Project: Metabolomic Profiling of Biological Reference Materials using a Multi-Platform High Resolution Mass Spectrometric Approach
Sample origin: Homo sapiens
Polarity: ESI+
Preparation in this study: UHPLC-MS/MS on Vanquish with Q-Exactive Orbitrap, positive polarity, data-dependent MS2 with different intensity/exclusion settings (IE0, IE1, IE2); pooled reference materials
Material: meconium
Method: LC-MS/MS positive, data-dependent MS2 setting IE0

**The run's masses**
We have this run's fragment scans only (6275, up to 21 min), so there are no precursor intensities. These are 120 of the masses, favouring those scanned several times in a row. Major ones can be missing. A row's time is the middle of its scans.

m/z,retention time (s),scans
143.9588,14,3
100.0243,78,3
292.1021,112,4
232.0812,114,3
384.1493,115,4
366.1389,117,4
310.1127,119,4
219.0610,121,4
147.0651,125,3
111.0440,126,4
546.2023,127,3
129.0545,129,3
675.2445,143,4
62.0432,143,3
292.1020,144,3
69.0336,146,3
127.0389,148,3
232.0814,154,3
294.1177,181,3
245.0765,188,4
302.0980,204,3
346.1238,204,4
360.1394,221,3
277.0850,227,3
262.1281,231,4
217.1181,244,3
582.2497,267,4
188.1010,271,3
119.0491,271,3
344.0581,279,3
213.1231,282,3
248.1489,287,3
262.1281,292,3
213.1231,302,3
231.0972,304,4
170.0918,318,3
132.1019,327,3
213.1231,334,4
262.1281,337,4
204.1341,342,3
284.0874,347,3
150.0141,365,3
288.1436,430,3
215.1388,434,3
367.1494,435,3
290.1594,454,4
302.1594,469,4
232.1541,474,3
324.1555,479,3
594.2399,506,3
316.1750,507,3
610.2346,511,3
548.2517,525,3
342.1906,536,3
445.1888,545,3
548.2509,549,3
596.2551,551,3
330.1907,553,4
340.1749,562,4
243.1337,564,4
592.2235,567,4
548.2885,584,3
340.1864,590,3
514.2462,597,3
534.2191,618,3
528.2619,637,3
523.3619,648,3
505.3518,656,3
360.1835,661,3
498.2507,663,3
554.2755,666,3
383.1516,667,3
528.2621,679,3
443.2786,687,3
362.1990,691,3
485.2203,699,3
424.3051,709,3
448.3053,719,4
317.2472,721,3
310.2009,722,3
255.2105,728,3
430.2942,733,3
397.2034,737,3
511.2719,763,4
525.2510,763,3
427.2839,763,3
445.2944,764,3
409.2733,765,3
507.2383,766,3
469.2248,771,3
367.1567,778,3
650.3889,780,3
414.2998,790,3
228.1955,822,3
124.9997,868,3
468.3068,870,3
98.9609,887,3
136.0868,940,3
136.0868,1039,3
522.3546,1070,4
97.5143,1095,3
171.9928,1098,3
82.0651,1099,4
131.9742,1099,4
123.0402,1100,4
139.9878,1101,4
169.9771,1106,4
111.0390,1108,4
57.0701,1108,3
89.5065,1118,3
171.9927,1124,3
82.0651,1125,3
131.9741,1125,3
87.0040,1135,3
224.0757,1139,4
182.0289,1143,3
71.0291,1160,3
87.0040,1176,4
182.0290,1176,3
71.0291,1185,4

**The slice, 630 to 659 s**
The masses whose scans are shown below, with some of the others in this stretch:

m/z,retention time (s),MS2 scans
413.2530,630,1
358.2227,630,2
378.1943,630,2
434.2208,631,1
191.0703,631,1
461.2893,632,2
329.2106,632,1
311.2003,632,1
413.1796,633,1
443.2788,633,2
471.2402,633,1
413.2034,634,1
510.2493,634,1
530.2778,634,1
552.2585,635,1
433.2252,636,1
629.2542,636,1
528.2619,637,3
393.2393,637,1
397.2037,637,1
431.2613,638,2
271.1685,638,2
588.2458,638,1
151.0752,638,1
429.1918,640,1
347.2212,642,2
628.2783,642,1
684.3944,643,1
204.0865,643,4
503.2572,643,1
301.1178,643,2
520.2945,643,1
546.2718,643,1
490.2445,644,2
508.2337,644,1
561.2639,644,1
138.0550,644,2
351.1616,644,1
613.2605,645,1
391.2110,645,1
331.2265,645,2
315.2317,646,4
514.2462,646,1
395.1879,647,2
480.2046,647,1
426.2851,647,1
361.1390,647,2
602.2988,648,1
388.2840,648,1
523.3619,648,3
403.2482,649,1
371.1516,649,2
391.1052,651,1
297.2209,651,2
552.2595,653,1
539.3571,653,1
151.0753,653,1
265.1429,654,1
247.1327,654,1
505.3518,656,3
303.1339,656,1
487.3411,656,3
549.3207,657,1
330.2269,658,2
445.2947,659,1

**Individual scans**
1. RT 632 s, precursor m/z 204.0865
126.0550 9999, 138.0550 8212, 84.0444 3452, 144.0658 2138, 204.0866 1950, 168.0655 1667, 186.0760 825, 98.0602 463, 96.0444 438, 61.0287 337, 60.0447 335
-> Composition C8H14NO5+; not identified further. Estimated probability 1.00. Class: Organooxygen compounds.
Peak formulas, by exact mass:
  84.0444 C4H6NO+ (C4H8O4 lost)
  96.0444 C5H6NO+ (C3H8O4 lost)
  98.0602 C5H8NO+ (C3H6O4 lost)
  126.0550 C6H8NO2+ (C2H6O3 lost)
  138.0550 C7H8NO2+
  144.0658 C6H10NO3+ (C2H4O2 lost)
  168.0655 C8H10NO3+ (2 H2O lost)
  186.0760 C8H12NO4+ (H2O lost)
  204.0866 precursor

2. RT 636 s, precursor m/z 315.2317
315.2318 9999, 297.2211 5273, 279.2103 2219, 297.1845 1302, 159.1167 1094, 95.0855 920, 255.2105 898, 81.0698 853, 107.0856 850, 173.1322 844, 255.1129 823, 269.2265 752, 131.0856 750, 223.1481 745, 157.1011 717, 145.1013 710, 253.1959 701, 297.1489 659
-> Composition C21H31O2+; not identified further. Estimated probability 1.00. Class: Steroids and steroid derivatives.
Peak formulas, by exact mass:
  81.0698 C6H9+
  95.0855 C7H11+
  107.0856 C8H11+
  131.0856 C10H11+ (C11H20O2 lost)
  145.1013 C11H13+ (C10H18O2 lost)
  157.1011 C12H13+ (C9H18O2 lost)
  159.1167 C12H15+ (C9H16O2 lost)
  173.1322 C13H17+ (C8H14O2 lost)
  253.1959 C19H25+ (C2H6O2 lost)
  255.2105 C19H27+ (C2H4O2 lost)
  269.2265 C20H29+ (CH2O2 lost)
  279.2103 C21H27+ (2 H2O lost)
  297.2211 C21H29O+ (H2O lost)
  315.2318 precursor

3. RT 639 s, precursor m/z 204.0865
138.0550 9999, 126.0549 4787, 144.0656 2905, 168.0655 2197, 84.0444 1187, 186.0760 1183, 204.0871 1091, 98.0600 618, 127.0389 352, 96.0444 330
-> Composition C8H14NO5+; not identified further. Estimated probability 1.00. Class: Organooxygen compounds. May be an in-source fragment.
Peak formulas, by exact mass:
  84.0444 C4H6NO+ (C4H8O4 lost)
  98.0600 C5H8NO+ (C3H6O4 lost)
  126.0549 C6H8NO2+ (C2H6O3 lost)
  138.0550 C7H8NO2+
  144.0656 C6H10NO3+ (C2H4O2 lost)
  168.0655 C8H10NO3+ (2 H2O lost)
  186.0760 C8H12NO4+ (H2O lost)
  204.0871 precursor

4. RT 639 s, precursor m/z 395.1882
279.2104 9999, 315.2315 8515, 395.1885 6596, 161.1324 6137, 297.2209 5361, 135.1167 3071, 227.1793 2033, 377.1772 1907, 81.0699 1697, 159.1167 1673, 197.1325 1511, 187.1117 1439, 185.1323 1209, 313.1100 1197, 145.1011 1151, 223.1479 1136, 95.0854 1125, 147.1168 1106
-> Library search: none. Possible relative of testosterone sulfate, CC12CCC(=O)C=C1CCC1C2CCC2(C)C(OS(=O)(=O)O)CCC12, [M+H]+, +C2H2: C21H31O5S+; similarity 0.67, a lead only. Ranked ion formulas (unconfirmed): C21H31O5S+ 0.60. Under C21H31O5S+: assigned product ions: 377.1772 C21H29O4S+, 315.2315 C21H31O2+, 313.1100 C15H21O5S+, 297.2209 C21H29O+, 227.1793 C17H23+, 223.1479 C17H19+, 197.1325 C15H17+, 187.1117 C13H15O+, 185.1323 C14H17+, 161.1324 C12H17+, 159.1167 C12H15+, 147.1168 C11H15+, 145.1011 C11H13+, 135.1167 C10H15+, 95.0854 C7H11+, 81.0699 C6H9+. Precursor loses H2O to 377.1772, SO3 to 315.2315.

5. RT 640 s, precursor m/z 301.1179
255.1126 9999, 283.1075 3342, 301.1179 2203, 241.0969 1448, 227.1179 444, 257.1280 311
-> Ion C16H17N2O4+, likely [M+H]+ of C16H16N2O4; structure open. Estimated probability 0.86.
Chance of each structure for C16H16N2O4 [M+H]+:
  C=CC1=C(C)C(=CC2=C(C)C(=CCC(=O)O)C(=O)N2)NC1=O (in silico) 0.05
  C=CC1=C(C)C(=O)NC1=CC1=C(C)C(=CCC(=O)O)C(=O)N1 (in silico) 0.05
  not listed 0.90
Peak formulas, by exact mass:
  227.1179 C14H15N2O+ (C2H2O3 lost)
  241.0969 C14H13N2O2+ (C2H4O2 lost)
  255.1126 C15H15N2O2+ (CH2O2 lost)
  283.1075 C16H15N2O3+ (H2O lost)
  301.1179 precursor

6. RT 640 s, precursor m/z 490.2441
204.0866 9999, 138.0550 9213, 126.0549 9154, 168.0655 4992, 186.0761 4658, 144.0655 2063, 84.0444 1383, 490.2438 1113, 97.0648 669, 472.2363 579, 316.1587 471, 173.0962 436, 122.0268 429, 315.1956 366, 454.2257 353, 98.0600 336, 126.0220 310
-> Ion C26H36NO8+, likely [M+H]+ of C26H35NO8; structure open. Estimated probability 0.94.
Chance of each structure for C26H35NO8 [M+H]+:
  CC(=O)NC1C(OC2CC(=O)C3(C)CCC4c5ccc(O)cc5CCC4C23)OC(CO)C(O)C1O 0.11
  CC(=O)NC1C(OC2CC3C4CCc5cc(O)ccc5C4CCC3(C)C2=O)OC(CO)C(O)C1O (in silico) 0.06
  not listed 0.83
Peak formulas, by exact mass:
  84.0444 C4H6NO+
  97.0648 C6H9O+
  126.0549 C6H8NO2+
  138.0550 C7H8NO2+
  144.0655 C6H10NO3+
  168.0655 C8H10NO3+
  173.0962 C12H13O+
  186.0761 C8H12NO4+
  204.0866 C8H14NO5+
  490.2438 precursor

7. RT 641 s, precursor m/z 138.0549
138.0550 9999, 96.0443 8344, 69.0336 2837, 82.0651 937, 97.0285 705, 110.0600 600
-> Composition C7H8NO2+; not identified further. May be an in-source fragment. Estimated probability 1.00.
Peak formulas, by exact mass:
  69.0336 C4H5O+ (C3H3NO lost)
  82.0651 C5H8N+ (C2O2 lost)
  96.0443 C5H6NO+ (C2H2O lost)
  97.0285 C5H5O2+ (C2H3N lost)
  110.0600 C6H8NO+ (CO lost)
  138.0550 precursor

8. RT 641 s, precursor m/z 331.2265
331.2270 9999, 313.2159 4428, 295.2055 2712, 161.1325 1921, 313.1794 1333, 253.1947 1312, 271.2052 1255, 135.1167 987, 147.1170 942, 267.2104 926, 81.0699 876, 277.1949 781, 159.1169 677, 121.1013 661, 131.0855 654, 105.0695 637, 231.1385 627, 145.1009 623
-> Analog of 9-acetyl-17-hydroxy-10,14-dimethyl-20-oxahexacyclo[11.9.0.0<2,10>.0<4,9>.0<14, 19>.0<19,21>]docosane (CC(=O)C12CCCCC1CC1C3CC4OC45CC(O)CCC5(C)C3CCC12C); mass difference -56.0626, -C4H8. Likely C21H30O3, observed as [M+H]+. The link is tentative.
Peak formulas, by exact mass:
  81.0699 C6H9+
  105.0695 C8H9+
  121.1013 C9H13+
  131.0855 C10H11+
  135.1167 C10H15+ (C11H16O3 lost)
  145.1009 C11H13+ (C10H18O3 lost)
  147.1170 C11H15+ (C10H16O3 lost)
  159.1169 C12H15+ (C9H16O3 lost)
  161.1325 C12H17+ (C9H14O3 lost)
  253.1947 C19H25+ (C2H6O3 lost)
  267.2104 C20H27+ (CH2O2 + H2O lost)
  271.2052 C19H27O+ (C2H4O2 lost)
  277.1949 C21H25+ (3 H2O lost)
  295.2055 C21H27O+ (2 H2O lost)
  313.2159 C21H29O2+ (H2O lost)
  331.2270 precursor

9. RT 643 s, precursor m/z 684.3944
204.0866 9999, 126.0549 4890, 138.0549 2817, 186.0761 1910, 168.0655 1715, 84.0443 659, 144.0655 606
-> Tentative composition C35H58NO12+. Estimated probability 0.78.
Peak formulas, by exact mass:
  84.0443 C4H6NO+
  126.0549 C6H8NO2+
  138.0549 C7H8NO2+
  144.0655 C6H10NO3+
  168.0655 C8H10NO3+
  186.0761 C8H12NO4+
  204.0866 C8H14NO5+

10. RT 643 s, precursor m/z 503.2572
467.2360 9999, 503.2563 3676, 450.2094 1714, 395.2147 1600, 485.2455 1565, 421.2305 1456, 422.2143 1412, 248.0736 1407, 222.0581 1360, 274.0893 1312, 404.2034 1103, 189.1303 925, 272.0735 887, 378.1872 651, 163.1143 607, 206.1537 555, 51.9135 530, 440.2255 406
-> Ion C27H39N2O5S+, likely [M+H]+ of C27H38N2O5S; structure open. Estimated probability 0.82.
Peak formulas, by exact mass:
  163.1143 C8H19OS+
  189.1303 C10H21OS+
  206.1537 C13H20NO+
  222.0581 C11H12NO2S+
  248.0736 C13H14NO2S+
  272.0735 C15H14NO2S+
  274.0893 C15H16NO2S+
  378.1872 C24H28NOS+
  395.2147 C24H31N2OS+ (C3H8O4 lost)
  404.2034 C26H30NOS+
  421.2305 C26H33N2OS+
  422.2143 C26H32NO2S+
  440.2255 C26H34NO3S+ (CH5NO2 lost)
  450.2094 C27H32NO3S+ (2 H2O + NH3 lost)
  467.2360 C27H35N2O3S+ (2 H2O lost)
  485.2455 C27H37N2O4S+ (H2O lost)
  503.2563 precursor

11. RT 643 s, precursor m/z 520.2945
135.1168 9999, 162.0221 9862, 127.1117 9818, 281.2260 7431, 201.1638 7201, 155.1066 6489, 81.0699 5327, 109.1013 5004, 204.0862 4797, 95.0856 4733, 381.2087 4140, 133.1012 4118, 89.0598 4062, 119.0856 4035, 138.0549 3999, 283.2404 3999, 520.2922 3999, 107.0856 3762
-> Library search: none. Formula: undetermined. Fragments with one fitting formula: 155.1066 C9H15O2+, 138.0549 C7H8NO2+, 135.1168 C10H15+, 133.1012 C10H13+, 127.1117 C8H15O+, 119.0856 C9H11+, 109.1013 C8H13+, 107.0856 C8H11+, 95.0856 C7H11+, 89.0598 C4H9O2+, 81.0699 C6H9+. Commonly read as 89.0598 (polyethylene glycol unit), though other structures fit.

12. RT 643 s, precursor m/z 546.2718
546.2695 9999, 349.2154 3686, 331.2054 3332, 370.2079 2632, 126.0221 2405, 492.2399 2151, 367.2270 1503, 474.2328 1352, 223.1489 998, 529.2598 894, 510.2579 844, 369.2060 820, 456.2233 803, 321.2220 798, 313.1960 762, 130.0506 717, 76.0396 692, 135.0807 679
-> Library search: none. Formula: undetermined. Precursor loses 3 H2O to 492.2399. Fragments with one fitting formula: 135.0807 C9H11O+, 76.0396 C2H6NO2+.

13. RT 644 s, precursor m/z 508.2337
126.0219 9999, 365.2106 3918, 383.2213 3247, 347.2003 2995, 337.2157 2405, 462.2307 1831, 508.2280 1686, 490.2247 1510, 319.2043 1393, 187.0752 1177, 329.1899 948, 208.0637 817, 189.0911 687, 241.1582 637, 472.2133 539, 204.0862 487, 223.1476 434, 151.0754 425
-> Tentative composition C26H38NO7S+. Another ion of the same compound would help confirm this. Estimated probability 0.58.
Peak formulas, by exact mass:
  126.0219 C2H8NO3S+
  151.0754 C9H11O2+
  187.0752 C12H11O2+
  189.0911 C12H13O2+
  204.0862 C8H14NO5+
  208.0637 C7H14NO4S+
  223.1476 C17H19+
  241.1582 C17H21O+
  319.2043 C23H27O+
  329.1899 C24H25O+
  337.2157 C23H29O2+ (C3H9NO5S lost)
  347.2003 C24H27O2+
  365.2106 C24H29O3+
  383.2213 C24H31O4+ (C2H7NO3S lost)
  462.2307 C25H36NO5S+ (CH2O2 lost)
  472.2133 C26H34NO5S+ (2 H2O lost)
  490.2247 C26H36NO6S+ (H2O lost)

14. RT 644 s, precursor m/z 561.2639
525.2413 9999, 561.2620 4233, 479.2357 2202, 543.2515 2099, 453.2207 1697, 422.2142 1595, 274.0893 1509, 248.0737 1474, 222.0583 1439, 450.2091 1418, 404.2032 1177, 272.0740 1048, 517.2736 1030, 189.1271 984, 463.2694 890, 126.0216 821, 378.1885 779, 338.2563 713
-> Tentative composition C29H41N2O7S+. Estimated probability 0.64.
Peak formulas, by exact mass:
  126.0216 C2H8NO3S+
  189.1271 C13H17O+
  222.0583 C11H12NO2S+
  248.0737 C13H14NO2S+
  272.0740 C15H14NO2S+
  274.0893 C15H16NO2S+
  378.1885 C24H28NOS+ (C5H13NO6 lost)
  404.2032 C26H30NOS+
  422.2142 C26H32NO2S+ (C3H9NO5 lost)
  450.2091 C27H32NO3S+
  453.2207 C26H33N2O3S+ (C3H8O4 lost)
  463.2694 C26H39O7+ (C3H2N2S lost)
  479.2357 C28H35N2O3S+
  517.2736 C28H41N2O5S+ (CO2 lost)
  525.2413 C29H37N2O5S+ (2 H2O lost)
  543.2515 C29H39N2O6S+ (H2O lost)
  561.2620 precursor

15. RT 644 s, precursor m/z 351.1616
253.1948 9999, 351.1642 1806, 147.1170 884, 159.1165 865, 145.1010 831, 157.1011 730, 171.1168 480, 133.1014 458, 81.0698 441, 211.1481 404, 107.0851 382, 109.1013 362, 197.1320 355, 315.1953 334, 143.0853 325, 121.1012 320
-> Tentative composition C19H27O4S+. Estimated probability 0.54.
Peak formulas, by exact mass:
  81.0698 C6H9+
  133.1014 C10H13+
  145.1010 C11H13+
  147.1170 C11H15+
  157.1011 C12H13+ (C7H14O4S lost)
  159.1165 C12H15+ (C7H12O4S lost)
  171.1168 C13H15+ (C6H12O4S lost)
  211.1481 C16H19+ (C3H8O4S lost)
  253.1948 C19H25+ (H2O4S lost)
  351.1642 precursor

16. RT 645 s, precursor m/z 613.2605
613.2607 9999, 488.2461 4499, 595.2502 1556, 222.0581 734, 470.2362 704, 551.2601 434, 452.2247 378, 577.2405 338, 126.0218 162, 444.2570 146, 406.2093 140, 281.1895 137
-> Best formula C35H34F2N4O4 as [M+H]+; not identified further.
Peak formulas, by exact mass:
  222.0581 C8H10F2NO4+
  551.2601 C34H33F2N4O+ (CH2O3 lost)
  577.2405 C35H31F2N4O2+ (2 H2O lost)
  595.2502 C35H33F2N4O3+ (H2O lost)
  613.2607 precursor

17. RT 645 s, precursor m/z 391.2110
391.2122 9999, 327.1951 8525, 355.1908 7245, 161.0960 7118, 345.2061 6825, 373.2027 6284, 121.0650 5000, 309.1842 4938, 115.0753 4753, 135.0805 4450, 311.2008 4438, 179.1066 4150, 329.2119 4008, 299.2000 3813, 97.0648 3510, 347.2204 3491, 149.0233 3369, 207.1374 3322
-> Composition C22H31O6+; not identified further. Estimated probability 1.00.
Peak formulas, by exact mass:
  97.0648 C6H9O+
  115.0753 C6H11O2+
  121.0650 C8H9O+
  135.0805 C9H11O+
  149.0233 C8H5O3+
  161.0960 C11H13O+
  179.1066 C11H15O2+
  207.1374 C13H19O2+ (C9H12O4 lost)
  299.2000 C20H27O2+ (C2H4O4 lost)
  309.1842 C21H25O2+
  311.2008 C21H27O2+ (CH4O4 lost)
  327.1951 C21H27O3+ (CH2O2 + H2O lost)
  329.2119 C21H29O3+ (CH2O3 lost)
  345.2061 C21H29O4+ (CH2O2 lost)
  347.2204 C21H31O4+ (CO2 lost)
  355.1908 C22H27O4+ (2 H2O lost)
  391.2122 precursor

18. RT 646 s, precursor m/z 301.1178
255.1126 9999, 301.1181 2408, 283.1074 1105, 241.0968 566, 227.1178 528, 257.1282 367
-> Composition C16H17N2O4+; not identified further. Estimated probability 1.00.
Peak formulas, by exact mass:
  227.1178 C14H15N2O+ (C2H2O3 lost)
  241.0968 C14H13N2O2+ (C2H4O2 lost)
  255.1126 C15H15N2O2+ (CH2O2 lost)
  283.1074 C16H15N2O3+ (H2O lost)
  301.1181 precursor

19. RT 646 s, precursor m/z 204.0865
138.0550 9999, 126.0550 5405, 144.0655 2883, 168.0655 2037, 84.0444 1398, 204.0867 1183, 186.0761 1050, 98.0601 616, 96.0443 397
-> Composition C8H14NO5+; not identified further. Estimated probability 1.00. Class: Organooxygen compounds.
Peak formulas, by exact mass:
  84.0444 C4H6NO+ (C4H8O4 lost)
  98.0601 C5H8NO+ (C3H6O4 lost)
  126.0550 C6H8NO2+ (C2H6O3 lost)
  138.0550 C7H8NO2+
  144.0655 C6H10NO3+ (C2H4O2 lost)
  168.0655 C8H10NO3+ (2 H2O lost)
  186.0761 C8H12NO4+ (H2O lost)
  204.0867 precursor

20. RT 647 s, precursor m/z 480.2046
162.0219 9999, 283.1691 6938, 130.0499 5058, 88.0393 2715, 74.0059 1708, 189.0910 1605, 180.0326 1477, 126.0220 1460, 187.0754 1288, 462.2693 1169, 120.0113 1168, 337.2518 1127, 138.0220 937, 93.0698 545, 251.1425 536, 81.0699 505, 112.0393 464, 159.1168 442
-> Ion C24H34NO7S+, likely [M+H]+ of C24H33NO7S; structure open. Estimated probability 0.77.
Peak formulas, by exact mass:
  74.0059 C2H4NS+
  81.0699 C6H9+
  88.0393 C3H6NO2+
  93.0698 C7H9+
  112.0393 C5H6NO2+
  120.0113 C3H6NO2S+
  126.0220 C2H8NO3S+
  130.0499 C5H8NO3+
  138.0220 C3H8NO3S+
  159.1168 C12H15+
  162.0219 C5H8NO3S+
  180.0326 C5H10NO4S+
  187.0754 C12H11O2+
  189.0910 C12H13O2+
  251.1425 C18H19O+
  283.1691 C19H23O2+ (C5H11NO5S lost)

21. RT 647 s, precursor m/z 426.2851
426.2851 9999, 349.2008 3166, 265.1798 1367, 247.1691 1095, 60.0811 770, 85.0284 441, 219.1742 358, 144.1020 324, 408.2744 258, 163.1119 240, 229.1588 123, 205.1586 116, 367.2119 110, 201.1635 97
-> Likely the lipid CAR 16:3;O2 (C23H39NO6, [M+H]+). Estimated probability 0.77.
Peak formulas, by exact mass:
  60.0811 C3H10N+
  85.0284 C4H5O2+
  144.1020 C7H14NO2+
  163.1119 C11H15O+
  219.1742 C15H23O+
  247.1691 C16H23O2+ (C7H17NO4 lost)
  265.1798 C16H25O3+ (C7H15NO3 lost)
  349.2008 C20H29O5+
  408.2744 C23H38NO5+ (H2O lost)
  426.2851 precursor

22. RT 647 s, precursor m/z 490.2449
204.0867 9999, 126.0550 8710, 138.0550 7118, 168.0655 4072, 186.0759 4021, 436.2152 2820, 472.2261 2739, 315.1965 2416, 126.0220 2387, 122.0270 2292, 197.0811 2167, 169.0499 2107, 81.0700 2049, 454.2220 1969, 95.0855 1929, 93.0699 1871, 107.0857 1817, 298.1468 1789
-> Ion C26H36NO8+, likely [M+H]+ of C26H35NO8; structure open. This scan alone may not settle the call. Estimated probability 0.74.
Chance of each structure for C26H35NO8 [M+H]+:
  CC(=O)NC1C(OC2CC(=O)C3(C)CCC4c5ccc(O)cc5CCC4C23)OC(CO)C(O)C1O 0.12
  CC(=O)NC1C(OC2CC3C4CCc5cc(O)ccc5C4CCC3(C)C2=O)OC(CO)C(O)C1O (in silico) 0.04
  not listed 0.84
Peak formulas, by exact mass:
  81.0700 C6H9+
  93.0699 C7H9+
  95.0855 C7H11+
  107.0857 C8H11+
  126.0550 C6H8NO2+
  138.0550 C7H8NO2+
  168.0655 C8H10NO3+
  169.0499 C8H9O4+
  186.0759 C8H12NO4+
  197.0811 C10H13O4+
  204.0867 C8H14NO5+
  315.1965 C20H27O3+ (C6H9NO5 lost)
  454.2220 C26H32NO6+ (2 H2O lost)

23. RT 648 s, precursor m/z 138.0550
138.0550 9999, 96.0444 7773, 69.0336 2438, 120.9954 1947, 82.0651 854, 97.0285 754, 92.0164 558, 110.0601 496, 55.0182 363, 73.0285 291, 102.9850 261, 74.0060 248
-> Composition C7H8NO2+; not identified further. May be an in-source fragment. Estimated probability 1.00.
Peak formulas, by exact mass:
  55.0182 C3H3O+ (C4H5NO lost)
  69.0336 C4H5O+ (C3H3NO lost)
  82.0651 C5H8N+ (C2O2 lost)
  96.0444 C5H6NO+ (C2H2O lost)
  97.0285 C5H5O2+ (C2H3N lost)
  110.0601 C6H8NO+ (CO lost)
  138.0550 precursor

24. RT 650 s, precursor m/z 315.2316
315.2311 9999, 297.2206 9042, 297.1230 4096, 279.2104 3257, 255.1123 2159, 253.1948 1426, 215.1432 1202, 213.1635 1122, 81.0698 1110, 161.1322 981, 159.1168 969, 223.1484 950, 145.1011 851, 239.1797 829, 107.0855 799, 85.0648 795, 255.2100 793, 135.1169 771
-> Composition C21H31O2+; not identified further. Estimated probability 1.00. Class: Steroids and steroid derivatives.
Chance of each structure:
  CC(=O)C1CCC2(O)C3CCC4=CC(O)CCC4(C)C3CCC12C as [M+H-H2O]+ 0.09
  Alfaxalone, CC(=O)C1CCC2C3CCC4CC(O)CCC4(C)C3C(=O)CC12C as [M+H-H2O]+ 0.07
  16-Dehydropregnenolone, CC(=O)C1=CCC2C3CC=C4CC(O)CCC4(C)C3CCC12C as [M+H]+ 0.05
  7alpha-hydroxypregnenolone, CC(=O)C1CCC2C3C(O)C=C4CC(O)CCC4(C)C3CCC12C as [M+H-H2O]+ 0.05
  not listed 0.74
Peak formulas, by exact mass:
  81.0698 C6H9+
  85.0648 C5H9O+
  107.0855 C8H11+
  135.1169 C10H15+ (C11H16O2 lost)
  145.1011 C11H13+ (C10H18O2 lost)
  159.1168 C12H15+ (C9H16O2 lost)
  161.1322 C12H17+ (C9H14O2 lost)
  213.1635 C16H21+ (C5H10O2 lost)
  215.1432 C15H19O+ (C6H12O lost)
  239.1797 C18H23+ (C3H8O2 lost)
  253.1948 C19H25+ (C2H6O2 lost)
  255.2100 C19H27+ (C2H4O2 lost)
  279.2104 C21H27+ (2 H2O lost)
  297.2206 C21H29O+ (H2O lost)
  315.2311 precursor

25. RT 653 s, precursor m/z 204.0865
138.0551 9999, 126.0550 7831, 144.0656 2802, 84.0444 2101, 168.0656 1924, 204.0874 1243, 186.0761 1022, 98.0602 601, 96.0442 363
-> Level 2: N-acetylglucosamine | C8H15NO6 | [M+H-H2O]+ | C1(O)OC(CO)C(O)C(O)C1NC(C)=O. Belongs to Organooxygen compounds.
Peak formulas, by exact mass:
  84.0444 C4H6NO+ (C4H8O4 lost)
  96.0442 C5H6NO+ (C3H8O4 lost)
  98.0602 C5H8NO+ (C3H6O4 lost)
  126.0550 C6H8NO2+ (C2H6O3 lost)
  138.0551 C7H8NO2+
  144.0656 C6H10NO3+ (C2H4O2 lost)
  168.0656 C8H10NO3+ (2 H2O lost)
  186.0761 C8H12NO4+ (H2O lost)
  204.0874 precursor

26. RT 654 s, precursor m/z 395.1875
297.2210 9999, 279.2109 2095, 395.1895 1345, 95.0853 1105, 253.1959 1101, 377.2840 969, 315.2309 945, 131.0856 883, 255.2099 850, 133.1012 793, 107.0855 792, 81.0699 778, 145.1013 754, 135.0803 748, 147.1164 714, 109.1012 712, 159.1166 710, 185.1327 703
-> Best formula C21H30O5S as [M+H]+; not identified further.
Peak formulas, by exact mass:
  81.0699 C6H9+
  95.0853 C7H11+
  107.0855 C8H11+
  109.1012 C8H13+
  131.0856 C10H11+
  133.1012 C10H13+
  135.0803 C9H11O+
  145.1013 C11H13+
  147.1164 C11H15+
  159.1166 C12H15+
  185.1327 C14H17+
  253.1959 C19H25+ (C2H6O5S lost)
  255.2099 C19H27+ (C2H4O5S lost)
  297.2210 C21H29O+ (H2O4S lost)
  315.2309 C21H31O2+ (SO3 lost)
  395.1895 precursor

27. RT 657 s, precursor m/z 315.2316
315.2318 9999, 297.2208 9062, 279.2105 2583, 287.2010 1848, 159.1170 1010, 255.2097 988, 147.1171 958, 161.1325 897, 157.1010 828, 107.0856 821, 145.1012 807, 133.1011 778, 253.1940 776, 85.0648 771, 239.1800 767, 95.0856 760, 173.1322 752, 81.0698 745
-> Composition C21H31O2+; not identified further. Estimated probability 1.00. Class: Steroids and steroid derivatives.
Peak formulas, by exact mass:
  81.0698 C6H9+
  85.0648 C5H9O+
  95.0856 C7H11+
  107.0856 C8H11+
  133.1011 C10H13+ (C11H18O2 lost)
  145.1012 C11H13+ (C10H18O2 lost)
  147.1171 C11H15+ (C10H16O2 lost)
  157.1010 C12H13+ (C9H18O2 lost)
  159.1170 C12H15+ (C9H16O2 lost)
  161.1325 C12H17+ (C9H14O2 lost)
  173.1322 C13H17+ (C8H14O2 lost)
  239.1800 C18H23+ (C3H8O2 lost)
  253.1940 C19H25+ (C2H6O2 lost)
  255.2097 C19H27+ (C2H4O2 lost)
  279.2105 C21H27+ (2 H2O lost)
  287.2010 C19H27O2+ (C2H4 lost)
  297.2208 C21H29O+ (H2O lost)
  315.2318 precursor

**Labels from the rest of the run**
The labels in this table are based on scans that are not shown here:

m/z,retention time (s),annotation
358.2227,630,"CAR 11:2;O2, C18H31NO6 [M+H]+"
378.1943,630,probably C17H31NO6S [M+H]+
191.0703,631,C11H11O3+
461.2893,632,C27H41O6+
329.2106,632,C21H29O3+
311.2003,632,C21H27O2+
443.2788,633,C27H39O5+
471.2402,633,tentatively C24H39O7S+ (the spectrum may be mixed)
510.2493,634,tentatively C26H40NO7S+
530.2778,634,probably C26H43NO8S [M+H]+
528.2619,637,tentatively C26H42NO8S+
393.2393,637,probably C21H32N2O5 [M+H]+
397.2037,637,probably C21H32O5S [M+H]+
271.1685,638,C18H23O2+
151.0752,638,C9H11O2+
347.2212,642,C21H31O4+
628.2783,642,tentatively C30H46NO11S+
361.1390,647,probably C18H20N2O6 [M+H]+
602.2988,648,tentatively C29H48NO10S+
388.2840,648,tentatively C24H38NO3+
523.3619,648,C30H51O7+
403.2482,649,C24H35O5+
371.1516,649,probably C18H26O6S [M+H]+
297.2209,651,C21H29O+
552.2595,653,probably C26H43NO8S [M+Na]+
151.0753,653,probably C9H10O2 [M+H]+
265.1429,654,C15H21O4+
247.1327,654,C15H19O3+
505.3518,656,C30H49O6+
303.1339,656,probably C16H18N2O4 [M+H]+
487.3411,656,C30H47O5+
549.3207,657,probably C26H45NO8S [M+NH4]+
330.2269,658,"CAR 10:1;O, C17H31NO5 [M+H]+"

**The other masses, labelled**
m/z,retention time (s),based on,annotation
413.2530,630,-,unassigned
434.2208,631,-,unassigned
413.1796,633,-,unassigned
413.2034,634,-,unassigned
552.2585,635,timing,probably [M+Na]+ of the molecule that gives 530.2778 (C26H43NO8S)
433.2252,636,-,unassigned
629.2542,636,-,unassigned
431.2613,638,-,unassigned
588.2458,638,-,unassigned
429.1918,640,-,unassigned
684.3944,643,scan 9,tentatively C35H58NO12+
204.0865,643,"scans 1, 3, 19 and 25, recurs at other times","putatively N-acetylglucosamine, C8H15NO6 [M+H-H2O]+ (perhaps background, or a peak's tail)"
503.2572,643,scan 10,probably C27H38N2O5S [M+H]+
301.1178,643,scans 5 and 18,probably C16H16N2O4 [M+H]+
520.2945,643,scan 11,unassigned
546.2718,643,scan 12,unassigned
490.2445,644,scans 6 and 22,probably C26H35NO8 [M+H]+
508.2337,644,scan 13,tentatively C26H38NO7S+
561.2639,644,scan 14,tentatively C29H41N2O7S+
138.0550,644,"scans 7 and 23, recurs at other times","C7H8NO2+ (perhaps background, or a peak's tail)"
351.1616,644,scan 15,tentatively C19H27O4S+
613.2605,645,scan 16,probably C35H34F2N4O4 [M+H]+
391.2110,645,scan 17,C22H31O6+
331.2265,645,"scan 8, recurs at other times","probably C21H30O3 [M+H]+ (perhaps background, or a peak's tail)"
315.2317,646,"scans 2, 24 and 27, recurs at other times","C21H31O2+ (perhaps background, or a peak's tail)"
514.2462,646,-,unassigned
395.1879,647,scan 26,probably C21H30O5S [M+H]+
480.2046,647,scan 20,probably C24H33NO7S [M+H]+
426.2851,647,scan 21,"likely CAR 16:3;O2, C23H39NO6 [M+H]+"
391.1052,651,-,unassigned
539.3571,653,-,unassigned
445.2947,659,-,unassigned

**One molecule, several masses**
- At 634 s, 2 masses probably come from one molecule, C26H43NO8S: 530.2778 [M+H]+ and 552.2585 [M+Na]+.